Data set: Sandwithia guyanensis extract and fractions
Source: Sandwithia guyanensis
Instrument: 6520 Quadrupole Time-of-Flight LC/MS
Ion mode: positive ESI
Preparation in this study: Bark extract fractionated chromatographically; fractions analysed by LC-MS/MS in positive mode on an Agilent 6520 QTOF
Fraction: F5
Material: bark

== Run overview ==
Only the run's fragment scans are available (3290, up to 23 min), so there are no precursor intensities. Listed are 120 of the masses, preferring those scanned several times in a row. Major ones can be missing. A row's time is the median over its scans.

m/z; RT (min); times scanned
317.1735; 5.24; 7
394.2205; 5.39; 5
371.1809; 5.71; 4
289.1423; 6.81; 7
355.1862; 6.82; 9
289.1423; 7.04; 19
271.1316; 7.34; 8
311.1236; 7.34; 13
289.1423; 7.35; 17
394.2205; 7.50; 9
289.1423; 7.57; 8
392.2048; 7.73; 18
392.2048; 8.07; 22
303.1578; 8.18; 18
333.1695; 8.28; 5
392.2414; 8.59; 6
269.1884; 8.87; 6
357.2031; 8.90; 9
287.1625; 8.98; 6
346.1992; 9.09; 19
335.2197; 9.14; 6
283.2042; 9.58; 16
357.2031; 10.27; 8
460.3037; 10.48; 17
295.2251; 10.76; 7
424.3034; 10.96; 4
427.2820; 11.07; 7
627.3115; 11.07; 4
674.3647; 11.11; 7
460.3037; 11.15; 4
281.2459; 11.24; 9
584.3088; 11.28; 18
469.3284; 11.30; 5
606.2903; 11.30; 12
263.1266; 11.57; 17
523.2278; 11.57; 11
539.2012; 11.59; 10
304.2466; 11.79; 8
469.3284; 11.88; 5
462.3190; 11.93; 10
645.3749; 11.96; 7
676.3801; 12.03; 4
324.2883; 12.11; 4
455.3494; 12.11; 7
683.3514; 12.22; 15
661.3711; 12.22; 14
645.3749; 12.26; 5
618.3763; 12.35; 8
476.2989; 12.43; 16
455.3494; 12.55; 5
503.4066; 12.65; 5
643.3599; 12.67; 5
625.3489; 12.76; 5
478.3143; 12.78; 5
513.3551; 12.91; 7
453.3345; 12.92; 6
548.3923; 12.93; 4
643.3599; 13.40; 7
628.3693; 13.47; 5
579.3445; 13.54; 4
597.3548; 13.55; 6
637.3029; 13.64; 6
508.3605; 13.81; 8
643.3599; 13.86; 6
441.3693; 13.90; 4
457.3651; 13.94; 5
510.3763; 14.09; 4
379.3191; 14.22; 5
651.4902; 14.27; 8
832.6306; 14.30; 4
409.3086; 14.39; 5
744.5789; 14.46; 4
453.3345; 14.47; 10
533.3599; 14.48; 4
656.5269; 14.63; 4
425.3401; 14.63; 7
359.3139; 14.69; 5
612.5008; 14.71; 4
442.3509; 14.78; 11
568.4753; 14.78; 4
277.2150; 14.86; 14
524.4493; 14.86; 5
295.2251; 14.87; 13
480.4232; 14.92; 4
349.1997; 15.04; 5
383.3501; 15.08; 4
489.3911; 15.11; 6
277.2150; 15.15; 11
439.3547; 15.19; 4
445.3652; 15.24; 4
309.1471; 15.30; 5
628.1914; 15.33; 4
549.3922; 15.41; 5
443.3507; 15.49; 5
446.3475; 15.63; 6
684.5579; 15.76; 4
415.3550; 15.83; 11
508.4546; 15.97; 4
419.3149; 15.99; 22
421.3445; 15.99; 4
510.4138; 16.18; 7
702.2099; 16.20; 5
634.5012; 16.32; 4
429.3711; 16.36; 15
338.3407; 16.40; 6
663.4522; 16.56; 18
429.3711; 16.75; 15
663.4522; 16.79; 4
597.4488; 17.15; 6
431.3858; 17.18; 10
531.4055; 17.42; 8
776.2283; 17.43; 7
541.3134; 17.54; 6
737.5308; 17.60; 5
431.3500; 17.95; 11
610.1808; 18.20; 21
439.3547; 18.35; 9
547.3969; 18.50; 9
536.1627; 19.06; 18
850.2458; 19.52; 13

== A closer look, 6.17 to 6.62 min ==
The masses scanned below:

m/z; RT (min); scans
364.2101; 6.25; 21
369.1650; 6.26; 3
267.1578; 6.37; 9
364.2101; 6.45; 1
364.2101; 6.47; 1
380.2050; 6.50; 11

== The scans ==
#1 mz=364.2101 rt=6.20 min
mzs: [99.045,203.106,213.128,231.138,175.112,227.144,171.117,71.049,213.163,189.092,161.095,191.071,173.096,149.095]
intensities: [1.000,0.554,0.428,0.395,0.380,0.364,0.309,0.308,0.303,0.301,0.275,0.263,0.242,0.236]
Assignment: C20H30NO5+; most likely C20H26O5 as [M+NH4]+. No structure assigned.
Peaks: 231.138 C15H19O2+; 227.144 C16H19O+; 213.163 C16H21+; 213.128 C15H17O+; 203.106 C13H15O2+; 191.071 C11H11O3+; 189.092 C12H13O2+; 175.112 C12H15O+; 173.096 C12H13O+; 171.117 C13H15+; 161.095 C11H13O+; 149.095 C10H13O+; 99.045 C5H7O2+; 71.049 C4H7O+

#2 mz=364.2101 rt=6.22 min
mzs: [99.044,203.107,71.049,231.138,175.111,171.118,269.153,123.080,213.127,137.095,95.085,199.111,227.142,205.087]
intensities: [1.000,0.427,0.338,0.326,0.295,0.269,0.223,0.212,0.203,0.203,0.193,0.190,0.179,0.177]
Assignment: C20H30NO5+; most likely C20H26O5 as [M+NH4]+. No structure assigned.
Peaks: 269.153 C18H21O2+; 231.138 C15H19O2+; 213.127 C15H17O+; 205.087 C12H13O3+; 203.107 C13H15O2+; 175.111 C12H15O+; 171.118 C13H15+; 123.080 C8H11O+; 99.044 C5H7O2+; 95.085 C7H11+; 71.049 C4H7O+

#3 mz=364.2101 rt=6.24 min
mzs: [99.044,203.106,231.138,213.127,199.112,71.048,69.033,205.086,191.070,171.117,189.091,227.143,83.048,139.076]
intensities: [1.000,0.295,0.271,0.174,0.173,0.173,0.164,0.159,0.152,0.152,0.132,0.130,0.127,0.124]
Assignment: C20H30NO5+; most likely C20H26O5 as [M+NH4]+. No structure assigned.
Peaks: 231.138 C15H19O2+; 227.143 C16H19O+; 213.127 C15H17O+; 205.086 C12H13O3+; 203.106 C13H15O2+; 199.112 C14H15O+; 191.070 C11H11O3+; 189.091 C12H13O2+; 171.117 C13H15+; 139.076 C8H11O2+; 99.044 C5H7O2+; 83.048 C5H7O+; 71.048 C4H7O+; 69.033 C4H5O+

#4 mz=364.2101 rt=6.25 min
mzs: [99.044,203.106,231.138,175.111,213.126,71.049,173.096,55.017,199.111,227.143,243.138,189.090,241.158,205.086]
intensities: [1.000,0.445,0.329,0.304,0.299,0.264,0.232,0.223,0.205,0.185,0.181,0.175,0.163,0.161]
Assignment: C20H30NO5+; most likely C20H26O5 as [M+NH4]+. No structure assigned.
Peaks: 243.138 C16H19O2+; 241.158 C17H21O+; 231.138 C15H19O2+; 227.143 C16H19O+; 205.086 C12H13O3+; 203.106 C13H15O2+; 199.111 C14H15O+; 189.090 C12H13O2+; 175.111 C12H15O+; 173.096 C12H13O+; 99.044 C5H7O2+; 71.049 C4H7O+; 55.017 C3H3O+

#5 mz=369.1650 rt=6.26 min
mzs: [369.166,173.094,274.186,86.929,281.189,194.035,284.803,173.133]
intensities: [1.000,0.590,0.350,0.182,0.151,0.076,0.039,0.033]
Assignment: C20H26NaO5+; most likely C20H26O5 as [M+Na]+. No structure assigned. This ion alone may not settle the call.
Peaks: 369.166 precursor; 173.133 C13H17+; 173.094 C10H14NaO+

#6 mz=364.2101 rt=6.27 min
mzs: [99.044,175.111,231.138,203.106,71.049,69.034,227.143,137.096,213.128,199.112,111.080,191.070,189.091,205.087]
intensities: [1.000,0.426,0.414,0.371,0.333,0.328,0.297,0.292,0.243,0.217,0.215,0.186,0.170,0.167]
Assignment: C20H30NO5+; most likely C20H26O5 as [M+NH4]+. No structure assigned.
Peaks: 231.138 C15H19O2+; 227.143 C16H19O+; 213.128 C15H17O+; 203.106 C13H15O2+; 199.112 C14H15O+; 191.070 C11H11O3+; 189.091 C12H13O2+; 175.111 C12H15O+; 137.096 C9H13O+; 111.080 C7H11O+; 99.044 C5H7O2+; 71.049 C4H7O+; 69.034 C4H5O+

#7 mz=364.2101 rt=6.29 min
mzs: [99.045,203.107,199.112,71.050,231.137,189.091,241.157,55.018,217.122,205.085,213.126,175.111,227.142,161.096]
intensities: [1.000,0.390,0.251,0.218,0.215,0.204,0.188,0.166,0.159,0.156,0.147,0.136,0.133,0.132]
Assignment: C20H30NO5+; most likely C20H26O5 as [M+NH4]+. No structure assigned.
Peaks: 231.137 C15H19O2+; 217.122 C14H17O2+; 213.126 C15H17O+; 205.085 C12H13O3+; 203.107 C13H15O2+; 199.112 C14H15O+; 189.091 C12H13O2+; 175.111 C12H15O+; 161.096 C11H13O+; 99.045 C5H7O2+; 71.050 C4H7O+; 55.018 C3H3O+

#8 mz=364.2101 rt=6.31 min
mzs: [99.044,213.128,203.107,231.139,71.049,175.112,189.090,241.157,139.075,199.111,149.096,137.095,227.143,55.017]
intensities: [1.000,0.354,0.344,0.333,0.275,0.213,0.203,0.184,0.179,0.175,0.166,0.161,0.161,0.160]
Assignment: C20H30NO5+; most likely C20H26O5 as [M+NH4]+. No structure assigned.
Peaks: 231.139 C15H19O2+; 227.143 C16H19O+; 213.128 C15H17O+; 203.107 C13H15O2+; 199.111 C14H15O+; 175.112 C12H15O+; 149.096 C10H13O+; 139.075 C8H11O2+; 99.044 C5H7O2+; 71.049 C4H7O+; 55.017 C3H3O+

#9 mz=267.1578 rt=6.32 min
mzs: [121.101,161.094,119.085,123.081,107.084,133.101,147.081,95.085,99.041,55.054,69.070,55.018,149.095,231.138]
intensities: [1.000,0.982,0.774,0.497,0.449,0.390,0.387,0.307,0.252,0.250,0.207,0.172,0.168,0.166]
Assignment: C15H23O4+; most likely C15H22O4 as [M+H]+. No structure assigned.
Peaks: 231.138 C15H19O2+; 149.095 C10H13O+; 147.081 C10H11O+; 133.101 C10H13+; 123.081 C8H11O+; 119.085 C9H11+; 69.070 C5H9+; 55.054 C4H7+; 55.018 C3H3O+

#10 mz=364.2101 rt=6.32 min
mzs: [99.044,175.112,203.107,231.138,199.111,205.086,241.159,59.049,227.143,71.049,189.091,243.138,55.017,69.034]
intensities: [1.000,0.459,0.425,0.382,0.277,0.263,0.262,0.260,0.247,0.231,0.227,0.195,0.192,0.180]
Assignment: C20H30NO5+; most likely C20H26O5 as [M+NH4]+. No structure assigned.
Peaks: 243.138 C16H19O2+; 241.159 C17H21O+; 231.138 C15H19O2+; 227.143 C16H19O+; 205.086 C12H13O3+; 203.107 C13H15O2+; 199.111 C14H15O+; 189.091 C12H13O2+; 175.112 C12H15O+; 99.044 C5H7O2+; 71.049 C4H7O+; 69.034 C4H5O+; 59.049 C3H7O+; 55.017 C3H3O+

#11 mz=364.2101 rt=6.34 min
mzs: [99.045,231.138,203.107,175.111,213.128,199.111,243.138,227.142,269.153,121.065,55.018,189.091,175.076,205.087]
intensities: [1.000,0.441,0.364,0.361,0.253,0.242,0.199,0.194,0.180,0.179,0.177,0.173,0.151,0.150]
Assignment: C20H30NO5+; most likely C20H26O5 as [M+NH4]+. No structure assigned.
Peaks: 269.153 C18H21O2+; 243.138 C16H19O2+; 231.138 C15H19O2+; 227.142 C16H19O+; 213.128 C15H17O+; 205.087 C12H13O3+; 203.107 C13H15O2+; 199.111 C14H15O+; 189.091 C12H13O2+; 175.111 C12H15O+; 121.065 C8H9O+; 99.045 C5H7O2+; 55.018 C3H3O+

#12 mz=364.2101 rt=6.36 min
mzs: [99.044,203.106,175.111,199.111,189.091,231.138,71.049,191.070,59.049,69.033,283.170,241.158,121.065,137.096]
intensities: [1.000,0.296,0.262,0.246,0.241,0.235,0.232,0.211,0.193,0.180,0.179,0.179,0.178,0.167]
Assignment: C20H30NO5+; most likely C20H26O5 as [M+NH4]+. No structure assigned.
Peaks: 283.170 C19H23O2+; 241.158 C17H21O+; 231.138 C15H19O2+; 203.106 C13H15O2+; 199.111 C14H15O+; 191.070 C11H11O3+; 189.091 C12H13O2+; 175.111 C12H15O+; 137.096 C9H13O+; 121.065 C8H9O+; 99.044 C5H7O2+; 71.049 C4H7O+; 69.033 C4H5O+; 59.049 C3H7O+

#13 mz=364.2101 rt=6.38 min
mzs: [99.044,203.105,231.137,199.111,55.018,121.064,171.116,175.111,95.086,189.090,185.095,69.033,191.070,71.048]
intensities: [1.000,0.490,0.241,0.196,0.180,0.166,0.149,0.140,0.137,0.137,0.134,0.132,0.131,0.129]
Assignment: C20H30NO5+; most likely C20H26O5 as [M+NH4]+. No structure assigned.
Peaks: 231.137 C15H19O2+; 199.111 C14H15O+; 191.070 C11H11O3+; 185.095 C13H13O+; 175.111 C12H15O+; 99.044 C5H7O2+; 95.086 C7H11+; 71.048 C4H7O+; 69.033 C4H5O+; 55.018 C3H3O+

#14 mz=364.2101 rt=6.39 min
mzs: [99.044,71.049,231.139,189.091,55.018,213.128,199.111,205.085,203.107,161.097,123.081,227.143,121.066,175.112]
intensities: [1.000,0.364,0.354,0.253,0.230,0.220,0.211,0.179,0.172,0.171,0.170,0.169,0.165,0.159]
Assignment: C20H30NO5+; most likely C20H26O5 as [M+NH4]+. No structure assigned.
Peaks: 231.139 C15H19O2+; 227.143 C16H19O+; 213.128 C15H17O+; 205.085 C12H13O3+; 203.107 C13H15O2+; 199.111 C14H15O+; 189.091 C12H13O2+; 175.112 C12H15O+; 161.097 C11H13O+; 123.081 C8H11O+; 121.066 C8H9O+; 99.044 C5H7O2+; 71.049 C4H7O+; 55.018 C3H3O+

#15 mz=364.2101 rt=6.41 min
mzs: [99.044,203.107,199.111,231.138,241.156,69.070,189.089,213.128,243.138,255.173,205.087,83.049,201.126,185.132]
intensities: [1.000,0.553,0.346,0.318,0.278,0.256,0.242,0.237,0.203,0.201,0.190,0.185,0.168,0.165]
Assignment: C20H30NO5+; most likely C20H26O5 as [M+NH4]+. No structure assigned.
Peaks: 243.138 C16H19O2+; 231.138 C15H19O2+; 213.128 C15H17O+; 203.107 C13H15O2+; 199.111 C14H15O+; 185.132 C14H17+; 99.044 C5H7O2+; 83.049 C5H7O+; 69.070 C5H9+

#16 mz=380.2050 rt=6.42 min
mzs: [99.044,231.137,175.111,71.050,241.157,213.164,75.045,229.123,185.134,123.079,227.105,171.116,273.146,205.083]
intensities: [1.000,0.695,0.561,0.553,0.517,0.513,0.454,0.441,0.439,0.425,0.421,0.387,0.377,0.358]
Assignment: Ion formula C20H30NO6+; adduct and structure open.

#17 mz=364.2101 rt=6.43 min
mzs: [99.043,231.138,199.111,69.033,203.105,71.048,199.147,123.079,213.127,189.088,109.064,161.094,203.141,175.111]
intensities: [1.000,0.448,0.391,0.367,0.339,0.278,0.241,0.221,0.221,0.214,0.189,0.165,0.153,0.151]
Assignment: Ion formula C20H30NO5+; adduct and structure open. A better scan would help confirm this.

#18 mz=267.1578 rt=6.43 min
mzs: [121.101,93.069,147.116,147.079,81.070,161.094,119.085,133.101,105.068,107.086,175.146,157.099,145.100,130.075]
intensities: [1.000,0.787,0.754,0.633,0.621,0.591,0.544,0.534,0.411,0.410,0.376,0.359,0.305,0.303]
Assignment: C15H23O4+; most likely C15H22O4 as [M+H]+. No structure assigned.

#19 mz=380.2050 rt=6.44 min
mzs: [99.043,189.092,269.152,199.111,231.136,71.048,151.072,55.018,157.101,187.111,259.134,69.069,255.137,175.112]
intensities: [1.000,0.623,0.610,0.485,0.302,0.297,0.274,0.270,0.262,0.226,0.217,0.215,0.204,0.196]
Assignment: C20H30NO6+; most likely C20H26O6 as [M+NH4]+. No structure assigned.

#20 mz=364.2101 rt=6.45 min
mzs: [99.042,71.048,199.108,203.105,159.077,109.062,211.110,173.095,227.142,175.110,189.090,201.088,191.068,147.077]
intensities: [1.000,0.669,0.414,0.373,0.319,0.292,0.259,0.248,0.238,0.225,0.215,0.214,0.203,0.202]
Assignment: Ion formula C20H30NO5+; adduct and structure open. A better scan would help confirm this. Some main peaks are unassigned, so the spectrum may be mixed.

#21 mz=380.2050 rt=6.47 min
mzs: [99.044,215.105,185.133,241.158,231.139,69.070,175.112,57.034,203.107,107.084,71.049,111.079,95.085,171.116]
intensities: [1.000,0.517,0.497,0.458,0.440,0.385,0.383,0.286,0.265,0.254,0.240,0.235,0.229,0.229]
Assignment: C20H30NO6+; most likely C20H26O6 as [M+NH4]+. No structure assigned. Class: Prenol lipids.
Peaks: 231.139 C15H19O2+; 203.107 C13H15O2+; 185.133 C14H17+; 175.112 C12H15O+; 171.116 C13H15+; 99.044 C5H7O2+; 95.085 C7H11+; 71.049 C4H7O+; 69.070 C5H9+; 57.034 C3H5O+
Structure candidates for C20H26O6 [M+NH4]+, most likely first: 0.38 Eupatoriopicrine, C=C1C(=O)OC2C=C(C)CCC=C(C)CC(OC(=O)C(=CCO)CO)C12; 0.07 eupatoriopikrin, C=C1C(=O)OC2C=C(C)CCC=C(C)CC(OC(=O)C=C(CO)CO)C12; 0.04 C=C1C(=O)OC2C1CCC(COC(=O)CCC(C)=O)=CCCC1(C)OC21; 0.51 none of these

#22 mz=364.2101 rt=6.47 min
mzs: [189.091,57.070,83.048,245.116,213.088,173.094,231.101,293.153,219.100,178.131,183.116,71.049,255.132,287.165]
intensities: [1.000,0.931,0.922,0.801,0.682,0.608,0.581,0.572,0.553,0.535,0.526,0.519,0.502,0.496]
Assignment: Ion formula C20H30NO5+; adduct and structure open.

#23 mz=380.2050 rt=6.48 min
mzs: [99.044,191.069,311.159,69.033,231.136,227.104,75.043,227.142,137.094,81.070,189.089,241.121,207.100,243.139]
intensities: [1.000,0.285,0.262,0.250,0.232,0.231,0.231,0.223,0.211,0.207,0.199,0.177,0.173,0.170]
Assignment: C20H30NO6+; most likely C20H26O6 as [M+NH4]+. No structure assigned. A better scan would help confirm this.
Peaks: 243.139 C16H19O2+; 227.142 C16H19O+; 99.044 C5H7O2+; 81.070 C6H9+; 75.043 C3H7O2+; 69.033 C4H5O+
Structure candidates for C20H26O6 [M+NH4]+, most likely first: 0.16 Eupatoriopicrine, C=C1C(=O)OC2C=C(C)CCC=C(C)CC(OC(=O)C(=CCO)CO)C12; 0.11 eupatoriopikrin, C=C1C(=O)OC2C=C(C)CCC=C(C)CC(OC(=O)C=C(CO)CO)C12; 0.05 C=CC1(C)CC(OC(=O)C(=CCO)CO)C2C(=C)C(=O)OC2C1C(=C)C; 0.04 C=C1C(=O)OC2CC(C)=CCCC(C)=CC(OC(=O)C(=CCO)CO)C12; 0.64 none of these

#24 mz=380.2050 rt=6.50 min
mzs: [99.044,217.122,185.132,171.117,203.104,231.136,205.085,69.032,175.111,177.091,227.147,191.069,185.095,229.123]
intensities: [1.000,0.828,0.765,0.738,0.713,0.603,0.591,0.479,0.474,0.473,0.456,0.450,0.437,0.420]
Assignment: C20H30NO6+; most likely C20H26O6 as [M+NH4]+. No structure assigned.

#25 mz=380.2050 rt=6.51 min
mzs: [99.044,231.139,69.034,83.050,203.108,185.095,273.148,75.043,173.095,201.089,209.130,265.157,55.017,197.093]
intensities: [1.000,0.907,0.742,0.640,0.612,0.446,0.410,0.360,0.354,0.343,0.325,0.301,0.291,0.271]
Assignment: C20H30NO6+; most likely C20H26O6 as [M+NH4]+. No structure assigned.
Peaks: 273.148 C17H21O3+; 231.139 C15H19O2+; 173.095 C12H13O+; 99.044 C5H7O2+; 83.050 C5H7O+; 75.043 C3H7O2+; 69.034 C4H5O+; 55.017 C3H3O+
Structure candidates for C20H26O6 [M+NH4]+, most likely first: 0.13 arnifolin, C=C1C(=O)OC2CC(C)C3C(O)CC(=O)C3(C)C(OC(=O)C(C)=CC)C12; 0.87 none of these

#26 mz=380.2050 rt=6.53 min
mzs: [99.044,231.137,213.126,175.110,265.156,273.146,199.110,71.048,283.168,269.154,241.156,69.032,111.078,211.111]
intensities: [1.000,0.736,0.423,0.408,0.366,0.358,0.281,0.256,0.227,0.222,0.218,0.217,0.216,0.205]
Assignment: Ion formula C20H30NO6+; adduct and structure open. A better scan would help confirm this.

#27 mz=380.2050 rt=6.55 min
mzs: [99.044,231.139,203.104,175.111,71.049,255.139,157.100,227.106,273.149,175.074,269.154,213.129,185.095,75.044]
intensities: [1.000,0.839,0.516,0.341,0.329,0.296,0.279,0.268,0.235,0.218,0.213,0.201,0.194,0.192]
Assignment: C20H30NO6+; most likely C20H26O6 as [M+NH4]+. No structure assigned.
Peaks: 273.149 C17H21O3+; 269.154 C18H21O2+; 255.139 C17H19O2+; 231.139 C15H19O2+; 175.111 C12H15O+; 99.044 C5H7O2+; 75.044 C3H7O2+; 71.049 C4H7O+
Structure candidates for C20H26O6 [M+NH4]+, most likely first: 0.20 Eupatoriopicrine, C=C1C(=O)OC2C=C(C)CCC=C(C)CC(OC(=O)C(=CCO)CO)C12; 0.14 eupatoriopikrin, C=C1C(=O)OC2C=C(C)CCC=C(C)CC(OC(=O)C=C(CO)CO)C12; 0.06 C=CC1(C)CC(OC(=O)C(=CCO)CO)C2C(=C)C(=O)OC2C1C(=C)C; 0.05 C=C1C(=O)OC2CC(C)=CCCC(C)=CC(OC(=O)C(=CCO)CO)C12; 0.55 none of these

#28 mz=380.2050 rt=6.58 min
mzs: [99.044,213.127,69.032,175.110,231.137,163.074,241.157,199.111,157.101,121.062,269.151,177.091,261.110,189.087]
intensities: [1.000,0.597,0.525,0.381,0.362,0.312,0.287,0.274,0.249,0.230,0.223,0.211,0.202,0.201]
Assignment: Ion formula C20H30NO6+; adduct and structure open.

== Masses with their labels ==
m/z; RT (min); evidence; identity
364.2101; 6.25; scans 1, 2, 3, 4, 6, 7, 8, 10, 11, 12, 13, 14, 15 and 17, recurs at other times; probably C20H26O5 [M+NH4]+ (perhaps background, or a peak's tail)
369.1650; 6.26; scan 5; probably C20H26O5 [M+Na]+
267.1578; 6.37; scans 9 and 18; probably C15H22O4 [M+H]+
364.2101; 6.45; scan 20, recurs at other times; probably C20H30NO5+ (the spectrum may be mixed) (perhaps background, or a peak's tail)
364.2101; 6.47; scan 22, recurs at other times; probably C20H30NO5+ (perhaps background, or a peak's tail)
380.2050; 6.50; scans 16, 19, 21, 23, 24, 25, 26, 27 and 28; probably C20H26O6 [M+NH4]+